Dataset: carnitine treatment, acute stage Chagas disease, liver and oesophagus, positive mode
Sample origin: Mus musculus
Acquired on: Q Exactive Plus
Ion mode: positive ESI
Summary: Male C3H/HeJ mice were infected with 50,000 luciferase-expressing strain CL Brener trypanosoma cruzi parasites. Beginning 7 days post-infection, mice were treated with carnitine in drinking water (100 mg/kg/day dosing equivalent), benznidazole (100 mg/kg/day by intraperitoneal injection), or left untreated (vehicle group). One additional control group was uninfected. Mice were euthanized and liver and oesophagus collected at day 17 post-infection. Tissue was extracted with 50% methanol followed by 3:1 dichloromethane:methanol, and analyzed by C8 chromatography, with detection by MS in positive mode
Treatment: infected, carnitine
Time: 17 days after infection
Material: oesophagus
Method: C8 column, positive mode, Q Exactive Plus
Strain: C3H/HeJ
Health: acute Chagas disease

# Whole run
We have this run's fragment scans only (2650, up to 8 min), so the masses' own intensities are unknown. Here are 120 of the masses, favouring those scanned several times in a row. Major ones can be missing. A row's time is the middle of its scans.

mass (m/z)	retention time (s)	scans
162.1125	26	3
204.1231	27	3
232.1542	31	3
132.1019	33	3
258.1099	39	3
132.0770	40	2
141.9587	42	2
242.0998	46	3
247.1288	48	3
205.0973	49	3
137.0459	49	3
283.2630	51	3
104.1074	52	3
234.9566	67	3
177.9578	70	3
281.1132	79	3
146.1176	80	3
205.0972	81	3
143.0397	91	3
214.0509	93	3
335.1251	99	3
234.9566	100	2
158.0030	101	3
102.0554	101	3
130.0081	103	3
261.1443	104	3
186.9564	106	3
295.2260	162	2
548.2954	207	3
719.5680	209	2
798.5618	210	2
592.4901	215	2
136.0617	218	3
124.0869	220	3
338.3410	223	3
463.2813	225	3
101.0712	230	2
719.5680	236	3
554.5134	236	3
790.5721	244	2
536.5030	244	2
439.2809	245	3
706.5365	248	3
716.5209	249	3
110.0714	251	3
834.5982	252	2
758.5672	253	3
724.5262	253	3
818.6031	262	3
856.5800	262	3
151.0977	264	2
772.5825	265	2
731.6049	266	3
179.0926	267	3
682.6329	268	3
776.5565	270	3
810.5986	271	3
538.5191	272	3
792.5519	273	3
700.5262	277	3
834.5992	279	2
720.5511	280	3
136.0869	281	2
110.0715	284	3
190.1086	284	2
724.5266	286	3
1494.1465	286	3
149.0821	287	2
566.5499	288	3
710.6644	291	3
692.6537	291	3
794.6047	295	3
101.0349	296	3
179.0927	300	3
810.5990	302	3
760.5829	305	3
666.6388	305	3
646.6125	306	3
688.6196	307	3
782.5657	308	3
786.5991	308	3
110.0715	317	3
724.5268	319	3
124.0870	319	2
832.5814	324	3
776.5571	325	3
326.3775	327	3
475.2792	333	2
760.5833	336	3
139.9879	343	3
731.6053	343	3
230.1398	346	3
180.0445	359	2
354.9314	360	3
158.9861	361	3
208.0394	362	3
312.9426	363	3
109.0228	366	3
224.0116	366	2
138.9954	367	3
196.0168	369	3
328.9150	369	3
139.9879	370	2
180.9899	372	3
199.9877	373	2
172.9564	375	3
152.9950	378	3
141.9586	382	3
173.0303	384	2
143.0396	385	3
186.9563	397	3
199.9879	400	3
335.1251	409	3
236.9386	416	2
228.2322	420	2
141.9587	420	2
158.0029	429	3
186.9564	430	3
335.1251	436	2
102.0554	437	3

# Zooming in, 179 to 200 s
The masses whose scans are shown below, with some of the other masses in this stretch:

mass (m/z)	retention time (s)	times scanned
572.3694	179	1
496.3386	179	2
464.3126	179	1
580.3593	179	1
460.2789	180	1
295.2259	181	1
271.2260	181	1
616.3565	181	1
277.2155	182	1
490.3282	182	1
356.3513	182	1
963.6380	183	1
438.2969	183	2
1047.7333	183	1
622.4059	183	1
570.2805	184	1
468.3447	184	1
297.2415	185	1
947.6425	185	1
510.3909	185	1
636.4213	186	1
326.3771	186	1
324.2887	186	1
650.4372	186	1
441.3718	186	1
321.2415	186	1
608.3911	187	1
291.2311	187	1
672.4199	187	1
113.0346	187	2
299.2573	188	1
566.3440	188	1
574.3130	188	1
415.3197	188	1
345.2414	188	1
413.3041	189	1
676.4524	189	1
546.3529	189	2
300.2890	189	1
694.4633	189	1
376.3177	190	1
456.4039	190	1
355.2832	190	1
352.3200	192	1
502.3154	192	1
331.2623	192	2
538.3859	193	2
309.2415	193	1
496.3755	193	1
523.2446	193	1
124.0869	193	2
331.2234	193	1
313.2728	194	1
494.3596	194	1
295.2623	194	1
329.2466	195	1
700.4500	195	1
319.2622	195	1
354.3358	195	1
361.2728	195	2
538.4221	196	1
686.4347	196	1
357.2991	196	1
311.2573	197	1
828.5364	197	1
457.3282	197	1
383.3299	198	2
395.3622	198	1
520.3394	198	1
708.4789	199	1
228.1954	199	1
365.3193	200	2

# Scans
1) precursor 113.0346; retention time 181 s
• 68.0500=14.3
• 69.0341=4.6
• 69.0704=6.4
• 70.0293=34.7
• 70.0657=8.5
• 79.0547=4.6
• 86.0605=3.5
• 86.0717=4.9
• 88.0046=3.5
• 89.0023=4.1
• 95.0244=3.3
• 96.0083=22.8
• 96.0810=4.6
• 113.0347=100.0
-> Likely formula C4H4N2O2 ([M+H]+, ion C4H5N2O2+). Estimated probability 0.89.
Peak assignments:
  70.0293: C3H4NO+
  95.0244: C4H3N2O+
  96.0083: C4H2NO2+
  113.0347: C4H5N2O2+ precursor
Ranked candidates for C4H4N2O2 [M+H]+:
  Uracil, O=c1cc[nH]c(=O)[nH]1: 0.23
  something else: 0.77

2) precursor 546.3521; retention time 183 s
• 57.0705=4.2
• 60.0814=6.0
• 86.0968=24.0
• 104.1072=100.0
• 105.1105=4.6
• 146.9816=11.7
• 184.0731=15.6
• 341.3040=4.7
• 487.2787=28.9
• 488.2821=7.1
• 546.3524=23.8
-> Likely formula C26H54NO7P ([M+Na]+, ion C26H54NNaO7P+). Estimated probability 0.98. Likely class: Glycerophospholipids.
Peak assignments:
  57.0705: C4H9+
  60.0814: C3H10N+
  86.0968: C5H12N+
  104.1072: C5H14NO+
  146.9816: C2H5NaO4P+
  341.3040: C21H41O3+
  487.2787: C23H45NaO7P+
  546.3524: C26H54NNaO7P+ precursor

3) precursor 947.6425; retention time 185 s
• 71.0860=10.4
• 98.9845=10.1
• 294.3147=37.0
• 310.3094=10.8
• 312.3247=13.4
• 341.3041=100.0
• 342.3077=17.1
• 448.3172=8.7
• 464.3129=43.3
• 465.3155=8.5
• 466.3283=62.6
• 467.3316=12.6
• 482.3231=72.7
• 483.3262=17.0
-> Small ions: 71.0860 C5H11+.

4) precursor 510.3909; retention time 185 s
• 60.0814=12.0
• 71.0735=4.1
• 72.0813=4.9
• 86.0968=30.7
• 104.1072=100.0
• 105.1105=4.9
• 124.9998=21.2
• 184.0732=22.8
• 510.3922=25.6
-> [M+H]+ of LPC O-18:0, C26H56NO6P; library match, given at the level the spectrum supports. Branching and the place of the chain on the backbone are not determined. (ether lysophosphatidylcholine).
Peak assignments:
  60.0814: C3H10N+
  86.0968: C5H12N+
  104.1072: C5H14NO+
  124.9998: C2H6O4P+
  184.0732: C5H15NO4P+
  510.3922: C26H57NO6P+ precursor

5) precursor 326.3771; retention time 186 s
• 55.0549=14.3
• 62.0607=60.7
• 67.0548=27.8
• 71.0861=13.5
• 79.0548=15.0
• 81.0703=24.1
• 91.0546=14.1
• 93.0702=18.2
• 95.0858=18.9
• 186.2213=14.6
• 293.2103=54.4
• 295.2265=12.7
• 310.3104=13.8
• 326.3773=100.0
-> Composition C22H48N+; not identified further. A better scan would help confirm this.

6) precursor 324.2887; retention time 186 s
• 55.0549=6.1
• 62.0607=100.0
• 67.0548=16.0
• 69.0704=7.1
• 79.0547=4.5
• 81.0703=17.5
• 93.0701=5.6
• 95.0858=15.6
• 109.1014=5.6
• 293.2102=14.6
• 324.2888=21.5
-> A weak lead: NAE 18:2, C20H37NO2, [M+H]+. Estimated probability 0.54.
Peak assignments:
  55.0549: C4H7+
  62.0607: C2H8NO+
  67.0548: C5H7+
  69.0704: C5H9+
  79.0547: C6H7+
  81.0703: C6H9+
  93.0701: C7H9+
  95.0858: C7H11+
  109.1014: C8H13+
  324.2888: C20H38NO2+ precursor

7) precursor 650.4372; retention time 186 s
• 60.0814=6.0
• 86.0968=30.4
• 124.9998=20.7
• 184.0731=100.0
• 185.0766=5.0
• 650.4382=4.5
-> Likely the lipid PC 25:1;O (C33H65NO9P, [M]+). Estimated probability 0.70.
Peak assignments:
  60.0814: C3H10N+
  86.0968: C5H12N+
  124.9998: C2H6O4P+
  184.0731: C5H15NO4P+
  650.4382: C33H65NO9P+ precursor

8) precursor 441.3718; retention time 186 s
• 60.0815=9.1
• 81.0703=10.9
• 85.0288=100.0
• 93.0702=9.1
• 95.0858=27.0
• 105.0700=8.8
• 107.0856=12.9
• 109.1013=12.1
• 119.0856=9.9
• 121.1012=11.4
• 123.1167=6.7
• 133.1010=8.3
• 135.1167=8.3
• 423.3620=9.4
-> Composition C30H49O2+; not identified further. Estimated probability 1.00. Likely class: Prenol lipids.
Peak assignments:
  81.0703: C6H9+
  85.0288: C4H5O2+
  93.0702: C7H9+
  95.0858: C7H11+
  105.0700: C8H9+
  107.0856: C8H11+
  109.1013: C8H13+
  119.0856: C9H11+
  121.1012: C9H13+
  123.1167: C9H15+
  133.1010: C10H13+
  135.1167: C10H15+
  423.3620: C30H47O+

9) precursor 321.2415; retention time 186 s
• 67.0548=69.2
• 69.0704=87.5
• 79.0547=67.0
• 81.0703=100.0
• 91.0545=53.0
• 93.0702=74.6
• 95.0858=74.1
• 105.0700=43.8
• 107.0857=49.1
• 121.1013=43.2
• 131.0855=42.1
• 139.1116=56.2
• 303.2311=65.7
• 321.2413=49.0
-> Likely formula C20H34O4 ([M+H-H2O]+, ion C20H33O3+). A better scan would help confirm this. Estimated probability 0.72.
Peak assignments:
  67.0548: C5H7+
  69.0704: C5H9+
  79.0547: C6H7+
  81.0703: C6H9+
  91.0545: C7H7+
  93.0702: C7H9+
  95.0858: C7H11+
  105.0700: C8H9+
  107.0857: C8H11+
  121.1013: C9H13+
  131.0855: C10H11+
  139.1116: C9H15O+
  303.2311: C20H31O2+
  321.2413: C20H33O3+ precursor
Ranked candidates for C20H32O3 [M+H]+:
  CC1=CC(=O)CC2C1(C)CCC(C)C2(C)CCC(C)CC(=O)O: 0.05
  acetyl (9Z,12Z,15Z)-octadeca-9,12,15-trienoate, CCC=CCC=CCC=CCCCCCCCC(=O)OC(C)=O: 0.05
  something else: 0.90

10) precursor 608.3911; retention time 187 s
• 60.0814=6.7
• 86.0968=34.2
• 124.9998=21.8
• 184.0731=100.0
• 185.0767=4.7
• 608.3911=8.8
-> A weak lead: PC 22:1;O, C30H58NO9P, [M+H]+. Estimated probability 0.80.
Peak assignments:
  60.0814: C3H10N+
  86.0968: C5H12N+
  124.9998: C2H6O4P+
  184.0731: C5H15NO4P+
  608.3911: C30H59NO9P+ precursor

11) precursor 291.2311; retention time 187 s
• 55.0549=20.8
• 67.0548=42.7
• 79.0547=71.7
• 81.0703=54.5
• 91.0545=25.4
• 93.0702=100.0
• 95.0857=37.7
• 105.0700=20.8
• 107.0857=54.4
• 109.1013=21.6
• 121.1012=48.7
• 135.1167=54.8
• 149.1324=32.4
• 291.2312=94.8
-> Composition C19H31O2+; not identified further. Estimated probability 1.00. Likely class: Fatty Acyls.
Peak assignments:
  55.0549: C4H7+
  67.0548: C5H7+
  79.0547: C6H7+
  81.0703: C6H9+
  91.0545: C7H7+
  93.0702: C7H9+
  95.0857: C7H11+
  105.0700: C8H9+
  107.0857: C8H11+
  109.1013: C8H13+
  121.1012: C9H13+
  135.1167: C10H15+
  149.1324: C11H17+
  291.2312: C19H31O2+ precursor

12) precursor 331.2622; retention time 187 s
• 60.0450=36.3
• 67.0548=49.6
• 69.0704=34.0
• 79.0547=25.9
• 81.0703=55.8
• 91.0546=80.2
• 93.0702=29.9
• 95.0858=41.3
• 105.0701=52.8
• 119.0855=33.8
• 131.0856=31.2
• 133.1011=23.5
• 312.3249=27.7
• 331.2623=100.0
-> Composition C22H35O2+; not identified further. Estimated probability 1.00. Likely class: Fatty Acyls.
Peak assignments:
  67.0548: C5H7+
  69.0704: C5H9+
  79.0547: C6H7+
  81.0703: C6H9+
  91.0546: C7H7+
  93.0702: C7H9+
  95.0858: C7H11+
  105.0701: C8H9+
  119.0855: C9H11+
  131.0856: C10H11+
  133.1011: C10H13+
  331.2623: C22H35O2+ precursor

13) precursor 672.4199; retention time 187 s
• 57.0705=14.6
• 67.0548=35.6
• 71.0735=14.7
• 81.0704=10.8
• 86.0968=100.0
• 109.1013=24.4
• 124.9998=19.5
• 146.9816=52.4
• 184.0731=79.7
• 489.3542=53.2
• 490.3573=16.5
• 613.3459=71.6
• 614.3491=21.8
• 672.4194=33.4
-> A weak lead: PC 25:1;O, C33H64NO9P, [M+Na]+. Estimated probability 0.50.
Peak assignments:
  57.0705: C4H9+
  67.0548: C5H7+
  81.0704: C6H9+
  86.0968: C5H12N+
  109.1013: C8H13+
  146.9816: C2H5NaO4P+
  489.3542: C28H50NaO5+
  613.3459: C30H55NaO9P+
  672.4194: C33H64NNaO9P+ precursor

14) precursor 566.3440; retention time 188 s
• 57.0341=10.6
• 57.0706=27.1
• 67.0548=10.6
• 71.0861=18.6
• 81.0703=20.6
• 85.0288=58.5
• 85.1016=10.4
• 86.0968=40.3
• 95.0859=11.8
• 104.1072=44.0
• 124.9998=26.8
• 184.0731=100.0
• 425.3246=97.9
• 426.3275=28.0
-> Composition C27H53NO9P+; not identified further. Estimated probability 0.96. Likely class: Glycerophospholipids.
Peak assignments:
  57.0341: C3H5O+
  57.0706: C4H9+
  67.0548: C5H7+
  71.0861: C5H11+
  81.0703: C6H9+
  85.0288: C4H5O2+
  85.1016: C6H13+
  86.0968: C5H12N+
  95.0859: C7H11+
  104.1072: C5H14NO+
  124.9998: C2H6O4P+
  184.0731: C5H15NO4P+
  425.3246: C25H45O5+

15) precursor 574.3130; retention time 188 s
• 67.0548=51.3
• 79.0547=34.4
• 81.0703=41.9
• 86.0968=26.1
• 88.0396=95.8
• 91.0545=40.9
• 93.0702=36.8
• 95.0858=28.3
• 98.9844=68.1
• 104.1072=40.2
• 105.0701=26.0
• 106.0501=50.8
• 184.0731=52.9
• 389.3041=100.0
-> A weak lead: LPS 22:4, C28H48NO9P, [M+H]+. Estimated probability 0.68.
Peak assignments:
  67.0548: C5H7+
  79.0547: C6H7+
  81.0703: C6H9+
  86.0968: C5H12N+
  88.0396: C3H6NO2+
  91.0545: C7H7+
  93.0702: C7H9+
  95.0858: C7H11+
  98.9844: H4O4P+
  104.1072: C5H14NO+
  105.0701: C8H9+
  106.0501: C3H8NO3+
  184.0731: C5H15NO4P+
  389.3041: C25H41O3+

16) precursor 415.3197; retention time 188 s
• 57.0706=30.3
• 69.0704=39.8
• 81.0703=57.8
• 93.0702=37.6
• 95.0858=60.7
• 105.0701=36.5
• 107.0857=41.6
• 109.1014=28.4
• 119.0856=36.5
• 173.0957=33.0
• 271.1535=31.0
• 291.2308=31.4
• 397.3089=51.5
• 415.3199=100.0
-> Composition C27H43O3+; not identified further. Estimated probability 0.99. Likely class: Steroids and steroid derivatives.
Peak assignments:
  57.0706: C4H9+
  69.0704: C5H9+
  81.0703: C6H9+
  93.0702: C7H9+
  95.0858: C7H11+
  105.0701: C8H9+
  107.0857: C8H11+
  109.1014: C8H13+
  119.0856: C9H11+
  173.0957: C12H13O+
  291.2308: C19H31O2+
  397.3089: C27H41O2+
  415.3199: C27H43O3+ precursor

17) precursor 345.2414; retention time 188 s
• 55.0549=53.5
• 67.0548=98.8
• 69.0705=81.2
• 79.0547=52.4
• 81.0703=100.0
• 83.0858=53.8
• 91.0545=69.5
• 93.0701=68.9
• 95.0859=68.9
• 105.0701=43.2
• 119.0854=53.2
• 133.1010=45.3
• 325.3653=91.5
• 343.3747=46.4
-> Small ions: 133.1010 C10H13+, 119.0854 C9H11+, 105.0701 C8H9+, 95.0859 C7H11+, 93.0701 C7H9+, 91.0545 C7H7+, 83.0858 C6H11+, 81.0703 C6H9+, 79.0547 C6H7+, 69.0705 C5H9+, 67.0548 C5H7+, 55.0549 C4H7+. Often a marker: 91.0545 (benzyl or tropylium); isomers are possible.

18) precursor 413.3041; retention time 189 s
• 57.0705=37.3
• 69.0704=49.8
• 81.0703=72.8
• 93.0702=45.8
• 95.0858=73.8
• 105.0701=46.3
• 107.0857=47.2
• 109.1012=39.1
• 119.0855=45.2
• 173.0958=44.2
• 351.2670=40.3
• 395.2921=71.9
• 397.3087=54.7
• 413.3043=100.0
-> Composition C27H41O3+; not identified further. Estimated probability 0.99. Likely class: Steroids and steroid derivatives.
Peak assignments:
  57.0705: C4H9+
  69.0704: C5H9+
  81.0703: C6H9+
  93.0702: C7H9+
  95.0858: C7H11+
  105.0701: C8H9+
  107.0857: C8H11+
  109.1012: C8H13+
  119.0855: C9H11+
  173.0958: C12H13O+
  351.2670: C25H35O+
  413.3043: C27H41O3+ precursor

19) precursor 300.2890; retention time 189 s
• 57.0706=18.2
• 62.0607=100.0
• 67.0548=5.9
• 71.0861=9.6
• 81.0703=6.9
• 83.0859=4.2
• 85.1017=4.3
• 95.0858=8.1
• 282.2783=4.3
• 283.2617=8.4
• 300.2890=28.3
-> Putatively Palmitoylethanolamide (C18H37NO2, [M+H]+): CCCCCCCCCCCCCCCC(=O)NCCO Shorthand NAE 16:0. Chain isomers are possible. Belongs to Organic acids and derivatives / Carboximidic acids and derivatives.
Peak assignments:
  57.0706: C4H9+
  62.0607: C2H8NO+
  67.0548: C5H7+
  71.0861: C5H11+
  81.0703: C6H9+
  83.0859: C6H11+
  85.1017: C6H13+
  95.0858: C7H11+
  282.2783: C18H36NO+
  300.2890: C18H38NO2+ precursor

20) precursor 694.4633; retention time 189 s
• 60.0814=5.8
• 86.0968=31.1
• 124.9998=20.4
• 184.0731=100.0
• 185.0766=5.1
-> [M]+ of PC 27:1;O2, C35H69NO10P. Estimated probability 0.94.
Peak assignments:
  60.0814: C3H10N+
  86.0968: C5H12N+
  124.9998: C2H6O4P+
  184.0731: C5H15NO4P+

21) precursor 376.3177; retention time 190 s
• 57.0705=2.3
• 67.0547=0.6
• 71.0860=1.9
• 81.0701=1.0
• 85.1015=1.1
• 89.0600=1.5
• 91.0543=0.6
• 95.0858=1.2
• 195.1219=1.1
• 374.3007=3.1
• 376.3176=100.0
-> Best ion formula, uncertain: C22H43NNaO2+. Another ion of the same compound would help confirm this. Estimated probability 0.72.
Peak assignments:
  57.0705: C4H9+
  67.0547: C5H7+
  71.0860: C5H11+
  81.0701: C6H9+
  85.1015: C6H13+
  91.0543: C7H7+
  95.0858: C7H11+
  376.3176: C22H43NNaO2+ precursor

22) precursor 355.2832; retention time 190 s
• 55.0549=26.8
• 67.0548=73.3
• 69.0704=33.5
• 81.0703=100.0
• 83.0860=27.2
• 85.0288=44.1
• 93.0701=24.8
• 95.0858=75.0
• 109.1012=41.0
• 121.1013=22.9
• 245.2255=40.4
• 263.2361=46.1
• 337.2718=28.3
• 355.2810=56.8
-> Tentative: MG 18:2 (C21H38O4, [M+H]+). Belongs to monoacylglycerol.
Peak assignments:
  81.0703: C6H9+
  83.0860: C6H11+
  93.0701: C7H9+
  95.0858: C7H11+
  109.1012: C8H13+
  121.1013: C9H13+
  245.2255: C18H29+
  263.2361: C18H31O+
  355.2810: C21H39O4+ precursor

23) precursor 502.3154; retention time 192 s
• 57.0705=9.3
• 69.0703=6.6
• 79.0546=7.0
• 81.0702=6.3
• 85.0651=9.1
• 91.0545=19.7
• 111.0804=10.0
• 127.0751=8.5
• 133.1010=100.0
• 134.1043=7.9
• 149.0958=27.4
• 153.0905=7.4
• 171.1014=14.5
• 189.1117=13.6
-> C29H40O6, [M+NH4]+: CCCc1ccc(C2OC(C(O)CO)C3OC(c4ccc(CCC)cc4)OC(CCC)C3O2)cc1 or an isomer (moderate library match). Compound class: Benzenoids / Benzene and substituted derivatives.
Peak assignments:
  79.0546: C6H7+
  85.0651: C5H9O+
  91.0545: C7H7+
  133.1010: C10H13+
  149.0958: C10H13O+
  153.0905: C9H13O2+
  171.1014: C9H15O3+
  189.1117: C9H17O4+

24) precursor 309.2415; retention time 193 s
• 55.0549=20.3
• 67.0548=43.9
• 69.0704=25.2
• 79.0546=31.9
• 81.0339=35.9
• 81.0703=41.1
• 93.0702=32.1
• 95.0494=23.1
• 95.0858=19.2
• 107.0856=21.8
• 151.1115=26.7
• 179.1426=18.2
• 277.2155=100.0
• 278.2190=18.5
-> A weak lead: FA 18:3;O methyl ester, C19H32O3, [M+H]+. Estimated probability 0.63.
Peak assignments:
  55.0549: C4H7+
  67.0548: C5H7+
  69.0704: C5H9+
  79.0546: C6H7+
  81.0339: C5H5O+
  81.0703: C6H9+
  93.0702: C7H9+
  95.0494: C6H7O+
  95.0858: C7H11+
  107.0856: C8H11+
  151.1115: C10H15O+
  179.1426: C12H19O+
  277.2155: C18H29O2+

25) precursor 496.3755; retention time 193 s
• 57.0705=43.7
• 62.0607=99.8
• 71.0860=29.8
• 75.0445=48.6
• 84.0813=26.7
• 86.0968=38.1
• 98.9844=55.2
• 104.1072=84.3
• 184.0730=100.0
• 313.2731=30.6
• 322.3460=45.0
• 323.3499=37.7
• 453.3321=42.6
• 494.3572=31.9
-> Composition C25H55NO6P+; not identified further. Estimated probability 1.00. Likely class: Glycerophospholipids.
Peak assignments:
  57.0705: C4H9+
  62.0607: C2H8NO+
  71.0860: C5H11+
  75.0445: C3H7O2+
  84.0813: C5H10N+
  86.0968: C5H12N+
  98.9844: H4O4P+
  104.1072: C5H14NO+
  184.0730: C5H15NO4P+
  313.2731: C19H37O3+
  322.3460: C22H44N+

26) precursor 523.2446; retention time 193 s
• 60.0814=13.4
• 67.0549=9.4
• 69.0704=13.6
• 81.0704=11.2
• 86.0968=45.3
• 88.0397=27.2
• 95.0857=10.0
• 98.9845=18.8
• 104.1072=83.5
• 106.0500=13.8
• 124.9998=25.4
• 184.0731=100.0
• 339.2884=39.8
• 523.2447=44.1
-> Comes out with scan 23, and the two masses fit one molecule, C29H40O6, as [M+NH4]+ there and [M+K]+ here. Going by this scan only: Small ions: 106.0500 C3H8NO3+, 104.1072 C5H14NO+, 95.0857 C7H11+, 88.0397 C3H6NO2+, 86.0968 C5H12N+, 81.0704 C6H9+, 69.0704 C5H9+, 67.0549 C5H7+, 60.0814 C3H10N+. Often a marker: 104.1072 (choline); isomers are possible.

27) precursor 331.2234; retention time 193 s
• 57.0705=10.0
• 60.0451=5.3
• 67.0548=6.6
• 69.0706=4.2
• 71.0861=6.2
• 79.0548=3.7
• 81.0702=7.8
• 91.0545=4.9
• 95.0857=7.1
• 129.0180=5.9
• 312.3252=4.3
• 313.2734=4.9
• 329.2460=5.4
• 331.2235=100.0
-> Elutes with scan 24, and together they fit one molecule, C19H32O3, as [M+H]+ there and [M+Na]+ here. The ion is then C19H32NaO3+.
Peak assignments:
  57.0705: C4H9+
  67.0548: C5H7+
  69.0706: C5H9+
  71.0861: C5H11+
  79.0548: C6H7+
  81.0702: C6H9+
  91.0545: C7H7+
  95.0857: C7H11+
  331.2235: C19H32NaO3+ precursor

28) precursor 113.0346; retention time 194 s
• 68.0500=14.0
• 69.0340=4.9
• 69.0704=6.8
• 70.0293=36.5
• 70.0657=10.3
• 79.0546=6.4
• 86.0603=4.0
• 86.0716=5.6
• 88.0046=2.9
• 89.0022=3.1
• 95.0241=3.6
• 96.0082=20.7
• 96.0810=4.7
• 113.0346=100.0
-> Tentatively Uracil, O=c1cc[nH]c(=O)[nH]1 or a related isomer (C4H4N2O2, [M+H]+). Estimated probability 0.67.
Peak assignments:
  70.0293: C3H4NO+
  95.0241: C4H3N2O+
  96.0082: C4H2NO2+
  113.0346: C4H5N2O2+ precursor
Ranked candidates for C4H4N2O2 [M+H]+:
  Uracil, O=c1cc[nH]c(=O)[nH]1: 0.39
  something else: 0.61

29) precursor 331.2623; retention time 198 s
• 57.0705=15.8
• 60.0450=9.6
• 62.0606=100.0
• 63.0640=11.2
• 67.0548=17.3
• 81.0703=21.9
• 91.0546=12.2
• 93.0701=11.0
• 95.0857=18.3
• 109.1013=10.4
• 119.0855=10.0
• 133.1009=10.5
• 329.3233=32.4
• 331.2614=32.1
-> Composition C22H35O2+; not identified further.

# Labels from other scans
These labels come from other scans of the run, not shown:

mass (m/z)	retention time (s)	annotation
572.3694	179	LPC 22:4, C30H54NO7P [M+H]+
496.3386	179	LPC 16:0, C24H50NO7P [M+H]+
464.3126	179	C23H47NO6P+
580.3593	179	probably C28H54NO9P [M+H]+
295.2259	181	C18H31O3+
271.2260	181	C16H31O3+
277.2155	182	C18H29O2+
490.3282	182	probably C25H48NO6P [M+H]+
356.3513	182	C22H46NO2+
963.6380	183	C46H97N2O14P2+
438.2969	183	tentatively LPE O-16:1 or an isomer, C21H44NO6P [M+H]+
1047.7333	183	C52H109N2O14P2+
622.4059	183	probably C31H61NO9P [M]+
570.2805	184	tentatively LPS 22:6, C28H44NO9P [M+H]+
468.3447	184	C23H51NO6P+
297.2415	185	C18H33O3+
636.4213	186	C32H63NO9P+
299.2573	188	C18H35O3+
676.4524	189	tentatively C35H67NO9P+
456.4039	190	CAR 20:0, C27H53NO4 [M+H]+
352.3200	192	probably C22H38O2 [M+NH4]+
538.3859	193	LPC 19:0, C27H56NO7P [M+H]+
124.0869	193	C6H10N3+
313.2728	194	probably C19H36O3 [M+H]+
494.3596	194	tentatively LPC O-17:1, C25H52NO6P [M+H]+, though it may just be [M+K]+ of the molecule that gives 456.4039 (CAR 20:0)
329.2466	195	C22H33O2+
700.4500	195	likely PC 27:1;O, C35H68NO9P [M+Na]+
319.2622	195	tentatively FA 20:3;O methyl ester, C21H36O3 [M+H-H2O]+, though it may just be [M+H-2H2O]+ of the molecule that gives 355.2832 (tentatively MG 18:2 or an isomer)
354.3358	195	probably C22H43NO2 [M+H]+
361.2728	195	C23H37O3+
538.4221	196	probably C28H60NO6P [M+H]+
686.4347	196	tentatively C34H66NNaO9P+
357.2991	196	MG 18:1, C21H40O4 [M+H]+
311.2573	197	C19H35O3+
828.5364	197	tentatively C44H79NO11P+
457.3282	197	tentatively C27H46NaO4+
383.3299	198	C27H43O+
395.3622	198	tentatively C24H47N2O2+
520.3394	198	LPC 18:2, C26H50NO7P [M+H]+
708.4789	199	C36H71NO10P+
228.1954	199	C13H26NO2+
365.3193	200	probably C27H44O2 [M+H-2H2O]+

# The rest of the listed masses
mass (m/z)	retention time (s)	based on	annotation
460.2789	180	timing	probably [M+Na]+ of the molecule that gives 438.2969 (tentatively LPE O-16:1 or an isomer)
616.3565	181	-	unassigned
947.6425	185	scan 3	unassigned
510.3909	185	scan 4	putatively LPC O-18:0, C26H56NO6P [M+H]+
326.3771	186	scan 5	probably C22H48N+
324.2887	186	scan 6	tentatively NAE 18:2, C20H37NO2 [M+H]+
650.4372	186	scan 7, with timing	likely PC 25:1;O, C33H65NO9P [M]+, though it may just be [M+H]+ of the molecule that gives 672.4199 (tentatively PC 25:1;O)
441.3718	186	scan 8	C30H49O2+
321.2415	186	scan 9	probably C20H34O4 [M+H-H2O]+
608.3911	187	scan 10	tentatively PC 22:1;O, C30H58NO9P [M+H]+
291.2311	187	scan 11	C19H31O2+
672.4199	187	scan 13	tentatively PC 25:1;O, C33H64NO9P [M+Na]+
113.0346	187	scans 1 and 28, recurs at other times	tentatively Uracil or an isomer, C4H4N2O2 [M+H]+ (perhaps background, or a peak's tail)
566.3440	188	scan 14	C27H53NO9P+
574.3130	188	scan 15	tentatively LPS 22:4, C28H48NO9P [M+H]+
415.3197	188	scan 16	C27H43O3+
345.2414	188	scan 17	unassigned
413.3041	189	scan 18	C27H41O3+
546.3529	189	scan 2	probably C26H54NO7P [M+Na]+
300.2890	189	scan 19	putatively Palmitoylethanolamide or an isomer, C18H37NO2 [M+H]+
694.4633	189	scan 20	PC 27:1;O2, C35H69NO10P [M]+
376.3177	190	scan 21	tentatively C22H43NNaO2+
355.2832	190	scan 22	tentatively MG 18:2 or an isomer, C21H38O4 [M+H]+
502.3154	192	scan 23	tentatively CCCc1ccc(C2OC(C(O)CO)C3OC(c4ccc(CCC)cc4)OC(CCC)C3O2)cc1 or an isomer, C29H40O6 [M+NH4]+
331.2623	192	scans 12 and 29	C22H35O2+
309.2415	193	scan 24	tentatively FA 18:3;O methyl ester, C19H32O3 [M+H]+
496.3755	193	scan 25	C25H55NO6P+
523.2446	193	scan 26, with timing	probably [M+K]+ of the molecule that gives 502.3154 (C29H40O6)
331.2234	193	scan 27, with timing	probably [M+Na]+ of the molecule that gives 309.2415 (tentatively FA 18:3;O methyl ester)
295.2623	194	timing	probably [M+H-H2O]+ of the molecule that gives 313.2728 (C19H36O3)

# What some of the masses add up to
- At 183 s, 2 masses probably come from one molecule, tentatively LPE O-16:1 or an isomer (C21H44NO6P): 438.2969 [M+H]+ and 460.2789 [M+Na]+.
- At 192 s, 2 masses probably come from one molecule, tentatively CCCc1ccc(C2OC(C(O)CO)C3OC(c4ccc(CCC)cc4)OC(CCC)C3O2)cc1 or an isomer (C29H40O6): 502.3154 [M+NH4]+ and 523.2446 [M+K]+.
- At 193 s, 2 masses probably come from one molecule, tentatively FA 18:3;O methyl ester (C19H32O3): 309.2415 [M+H]+ and 331.2234 [M+Na]+.
- At 194 s, 2 masses probably come from one molecule, C19H36O3: 313.2728 [M+H]+ and 295.2623 [M+H-H2O]+.